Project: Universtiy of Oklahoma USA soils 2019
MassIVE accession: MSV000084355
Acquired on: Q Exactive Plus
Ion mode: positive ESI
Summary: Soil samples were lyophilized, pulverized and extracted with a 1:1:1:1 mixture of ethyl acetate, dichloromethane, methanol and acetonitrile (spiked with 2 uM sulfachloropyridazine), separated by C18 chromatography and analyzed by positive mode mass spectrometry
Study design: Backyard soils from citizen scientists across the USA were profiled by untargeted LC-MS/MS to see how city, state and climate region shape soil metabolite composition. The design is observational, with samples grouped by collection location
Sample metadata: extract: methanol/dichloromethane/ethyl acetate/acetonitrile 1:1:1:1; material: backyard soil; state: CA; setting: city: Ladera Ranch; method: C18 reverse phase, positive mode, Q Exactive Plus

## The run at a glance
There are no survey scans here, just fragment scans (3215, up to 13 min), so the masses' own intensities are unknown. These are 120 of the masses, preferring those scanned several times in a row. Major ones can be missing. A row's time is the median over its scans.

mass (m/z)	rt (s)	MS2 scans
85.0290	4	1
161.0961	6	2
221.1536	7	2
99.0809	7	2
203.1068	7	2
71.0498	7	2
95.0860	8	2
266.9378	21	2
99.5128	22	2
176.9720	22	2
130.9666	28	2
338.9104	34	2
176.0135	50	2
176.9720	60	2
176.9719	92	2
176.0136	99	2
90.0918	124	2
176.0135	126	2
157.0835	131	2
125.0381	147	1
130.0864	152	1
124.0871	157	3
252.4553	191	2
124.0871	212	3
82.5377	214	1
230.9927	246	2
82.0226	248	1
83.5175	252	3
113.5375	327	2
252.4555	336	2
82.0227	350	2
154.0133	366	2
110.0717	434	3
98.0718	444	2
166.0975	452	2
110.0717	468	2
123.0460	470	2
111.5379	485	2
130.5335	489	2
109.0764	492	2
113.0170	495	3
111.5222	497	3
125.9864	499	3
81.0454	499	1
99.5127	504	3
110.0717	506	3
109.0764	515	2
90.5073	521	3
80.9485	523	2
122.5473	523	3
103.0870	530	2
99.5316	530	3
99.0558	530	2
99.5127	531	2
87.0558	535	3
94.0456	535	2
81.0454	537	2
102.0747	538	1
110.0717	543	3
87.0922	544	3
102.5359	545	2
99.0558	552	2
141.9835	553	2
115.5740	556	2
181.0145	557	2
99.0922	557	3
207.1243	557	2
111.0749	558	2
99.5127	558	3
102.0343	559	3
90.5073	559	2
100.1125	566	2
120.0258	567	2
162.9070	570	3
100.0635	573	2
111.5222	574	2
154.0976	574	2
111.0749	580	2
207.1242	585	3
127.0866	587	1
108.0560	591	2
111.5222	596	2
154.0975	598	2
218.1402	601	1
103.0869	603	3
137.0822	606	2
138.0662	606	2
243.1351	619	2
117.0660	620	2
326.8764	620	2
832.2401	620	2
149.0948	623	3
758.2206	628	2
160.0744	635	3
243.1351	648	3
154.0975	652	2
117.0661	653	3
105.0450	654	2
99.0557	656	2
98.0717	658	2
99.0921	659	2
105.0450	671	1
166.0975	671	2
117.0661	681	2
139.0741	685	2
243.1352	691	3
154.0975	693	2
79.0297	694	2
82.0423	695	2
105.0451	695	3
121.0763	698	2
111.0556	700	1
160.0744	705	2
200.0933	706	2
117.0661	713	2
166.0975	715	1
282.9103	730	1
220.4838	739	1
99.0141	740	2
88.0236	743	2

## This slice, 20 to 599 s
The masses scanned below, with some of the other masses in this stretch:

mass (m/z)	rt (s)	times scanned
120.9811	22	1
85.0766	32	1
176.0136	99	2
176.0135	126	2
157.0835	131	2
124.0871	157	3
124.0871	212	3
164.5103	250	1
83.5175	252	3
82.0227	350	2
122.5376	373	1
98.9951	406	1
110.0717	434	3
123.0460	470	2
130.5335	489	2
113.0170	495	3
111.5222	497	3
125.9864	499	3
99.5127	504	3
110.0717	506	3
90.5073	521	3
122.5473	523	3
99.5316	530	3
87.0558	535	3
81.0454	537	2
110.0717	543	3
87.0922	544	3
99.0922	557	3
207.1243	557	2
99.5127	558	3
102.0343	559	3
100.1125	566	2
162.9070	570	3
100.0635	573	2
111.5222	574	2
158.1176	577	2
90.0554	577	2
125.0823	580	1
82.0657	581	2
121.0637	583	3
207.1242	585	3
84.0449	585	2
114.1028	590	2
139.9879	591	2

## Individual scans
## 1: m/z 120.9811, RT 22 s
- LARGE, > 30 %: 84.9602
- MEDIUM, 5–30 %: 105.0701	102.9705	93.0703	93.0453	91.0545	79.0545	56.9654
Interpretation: Reads as inorganic or metal-containing ion. Confidence 0.80.

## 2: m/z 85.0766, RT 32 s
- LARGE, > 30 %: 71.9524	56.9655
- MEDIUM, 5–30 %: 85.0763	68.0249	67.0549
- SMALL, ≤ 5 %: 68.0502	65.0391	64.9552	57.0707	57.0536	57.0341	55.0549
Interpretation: Ion formula probably C4H9N2+. The call may need more than this one scan.

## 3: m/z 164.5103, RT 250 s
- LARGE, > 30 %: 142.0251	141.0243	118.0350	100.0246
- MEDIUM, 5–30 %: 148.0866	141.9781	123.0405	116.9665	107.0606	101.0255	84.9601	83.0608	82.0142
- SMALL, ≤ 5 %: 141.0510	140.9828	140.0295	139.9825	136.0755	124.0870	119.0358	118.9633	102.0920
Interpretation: Not annotated.

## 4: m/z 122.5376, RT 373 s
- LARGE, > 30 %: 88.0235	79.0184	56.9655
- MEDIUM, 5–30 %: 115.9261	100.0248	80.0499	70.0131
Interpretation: No annotation.

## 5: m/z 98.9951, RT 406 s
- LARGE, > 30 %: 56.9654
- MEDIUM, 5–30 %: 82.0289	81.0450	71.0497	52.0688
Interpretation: Unassigned.

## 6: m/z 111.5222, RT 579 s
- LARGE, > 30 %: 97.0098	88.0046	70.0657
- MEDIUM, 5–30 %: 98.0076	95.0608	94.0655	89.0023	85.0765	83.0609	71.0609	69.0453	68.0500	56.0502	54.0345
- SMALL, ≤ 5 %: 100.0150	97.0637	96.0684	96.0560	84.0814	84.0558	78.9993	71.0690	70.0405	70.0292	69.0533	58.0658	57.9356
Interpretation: Unknown.

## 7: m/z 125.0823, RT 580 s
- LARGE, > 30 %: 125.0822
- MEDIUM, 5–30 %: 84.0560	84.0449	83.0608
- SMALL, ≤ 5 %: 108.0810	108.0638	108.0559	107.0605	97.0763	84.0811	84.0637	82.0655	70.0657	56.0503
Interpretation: Small ions: 108.0810 C7H10N+, 108.0559 C5H6N3+, 97.0763 C5H9N2+, 84.0811 C5H10N+, 84.0449 C4H6NO+, 83.0608 C4H7N2+, 82.0655 C5H8N+, 70.0657 C4H8N+, 56.0503 C3H6N+. Commonly read as 84.0449 (glutamate or glutamine fragment), though other structures fit.

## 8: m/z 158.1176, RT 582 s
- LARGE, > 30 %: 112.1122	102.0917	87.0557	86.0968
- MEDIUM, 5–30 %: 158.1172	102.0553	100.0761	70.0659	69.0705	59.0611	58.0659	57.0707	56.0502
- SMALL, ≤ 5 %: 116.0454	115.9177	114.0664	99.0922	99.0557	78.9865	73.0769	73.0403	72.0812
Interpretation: Likely formula C8H15NO2 ([M+H]+, ion C8H16NO2+). Confidence 0.84.
Fragment ions: 56.0502 C3H6N+ loss of C5H10O2; 57.0707 C4H9+ loss of C4H7NO2; 58.0659 C3H8N+ loss of C5H8O2; 69.0705 C5H9+ loss of C3H7NO2; 70.0659 C4H8N+ loss of C4H8O2; 72.0812 C4H10N+ loss of C4H6O2; 86.0968 C5H12N+ loss of C3H4O2; 100.0761 C5H10NO+ loss of C3H6O; 102.0553 C4H8NO2+ loss of C4H8; 102.0917 C5H12NO+ loss of C3H4O; 112.1122 C7H14N+ loss of CH2O2; 158.1172 precursor
Candidates for C8H15NO2 [M+H]+, with the chance of each: 2-(ethenylamino)-4-methylpentanoic acid, C=CNC(CC(C)C)C(=O)O, p=0.12; 2-methyl-4-(2-methylpropyl)-1,3-oxazolidin-5-one, CC(C)CC1NC(C)OC1=O, p=0.04; something else, p=0.84

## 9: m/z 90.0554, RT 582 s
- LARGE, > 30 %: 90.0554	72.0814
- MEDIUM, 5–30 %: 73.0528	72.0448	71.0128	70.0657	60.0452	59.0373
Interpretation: Composition C3H8NO2+; not identified further.

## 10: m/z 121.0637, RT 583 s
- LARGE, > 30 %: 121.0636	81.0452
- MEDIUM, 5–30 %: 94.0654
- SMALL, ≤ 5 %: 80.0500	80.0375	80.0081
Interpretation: Small ions: 81.0452 C4H5N2+.

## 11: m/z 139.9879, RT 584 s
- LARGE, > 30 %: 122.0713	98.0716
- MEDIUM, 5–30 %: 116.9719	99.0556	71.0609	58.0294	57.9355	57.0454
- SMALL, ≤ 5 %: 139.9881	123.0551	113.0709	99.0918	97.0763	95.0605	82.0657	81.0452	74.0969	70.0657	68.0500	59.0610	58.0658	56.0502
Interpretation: No annotation.

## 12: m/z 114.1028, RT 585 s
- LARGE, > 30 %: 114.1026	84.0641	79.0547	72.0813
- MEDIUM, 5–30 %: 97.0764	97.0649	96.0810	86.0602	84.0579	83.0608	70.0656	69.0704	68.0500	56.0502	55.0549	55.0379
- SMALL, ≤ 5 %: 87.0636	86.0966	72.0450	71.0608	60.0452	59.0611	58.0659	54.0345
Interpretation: Ion formula probably C5H12N3+.

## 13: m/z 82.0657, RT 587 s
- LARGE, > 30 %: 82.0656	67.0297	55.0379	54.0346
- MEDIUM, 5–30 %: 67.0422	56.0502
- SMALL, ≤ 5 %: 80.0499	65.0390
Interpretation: Likely formula C5H7N ([M+H]+, ion C5H8N+).

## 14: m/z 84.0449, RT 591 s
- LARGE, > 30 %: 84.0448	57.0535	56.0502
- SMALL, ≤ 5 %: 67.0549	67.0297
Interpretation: Ion formula probably C4H6NO+. The call may need more than this one scan.

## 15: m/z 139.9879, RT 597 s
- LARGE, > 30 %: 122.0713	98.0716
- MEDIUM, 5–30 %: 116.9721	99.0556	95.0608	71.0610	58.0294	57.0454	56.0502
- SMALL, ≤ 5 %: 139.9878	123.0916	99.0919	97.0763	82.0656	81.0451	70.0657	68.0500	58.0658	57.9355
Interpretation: Unknown.

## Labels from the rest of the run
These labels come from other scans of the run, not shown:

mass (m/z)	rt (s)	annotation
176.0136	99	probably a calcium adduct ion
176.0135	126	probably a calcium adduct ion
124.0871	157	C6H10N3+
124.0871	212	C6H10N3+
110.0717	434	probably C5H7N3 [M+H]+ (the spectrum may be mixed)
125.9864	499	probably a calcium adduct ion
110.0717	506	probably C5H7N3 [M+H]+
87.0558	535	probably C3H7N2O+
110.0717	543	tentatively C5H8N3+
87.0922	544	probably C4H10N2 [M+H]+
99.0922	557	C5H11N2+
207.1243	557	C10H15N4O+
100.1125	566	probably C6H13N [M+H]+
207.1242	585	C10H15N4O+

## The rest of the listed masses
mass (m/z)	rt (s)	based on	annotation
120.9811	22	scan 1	probably an inorganic or metal-containing ion
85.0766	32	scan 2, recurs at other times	tentatively C4H9N2+ (perhaps background, or a peak's tail)
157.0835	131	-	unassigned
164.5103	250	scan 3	unassigned
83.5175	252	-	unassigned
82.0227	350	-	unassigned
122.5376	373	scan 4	unassigned
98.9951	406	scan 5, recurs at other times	unassigned (perhaps background, or a peak's tail)
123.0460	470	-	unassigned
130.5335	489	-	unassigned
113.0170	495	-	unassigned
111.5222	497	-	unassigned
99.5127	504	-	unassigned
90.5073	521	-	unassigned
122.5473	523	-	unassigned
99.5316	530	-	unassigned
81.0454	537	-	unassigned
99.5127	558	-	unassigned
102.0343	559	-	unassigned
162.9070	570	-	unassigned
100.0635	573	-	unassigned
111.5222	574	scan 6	unassigned
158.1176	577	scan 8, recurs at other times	probably C8H15NO2 [M+H]+ (perhaps background, or a peak's tail)
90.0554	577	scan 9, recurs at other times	probably C3H8NO2+ (perhaps background, or a peak's tail)
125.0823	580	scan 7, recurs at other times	unassigned (perhaps background, or a peak's tail)
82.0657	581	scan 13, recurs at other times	probably C5H7N [M+H]+ (perhaps background, or a peak's tail)
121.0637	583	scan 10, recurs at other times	unassigned (perhaps background, or a peak's tail)
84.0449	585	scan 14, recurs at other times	tentatively C4H6NO+ (perhaps background, or a peak's tail)
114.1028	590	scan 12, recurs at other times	tentatively C5H12N3+ (perhaps background, or a peak's tail)
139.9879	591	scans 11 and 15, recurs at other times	unassigned (perhaps background, or a peak's tail)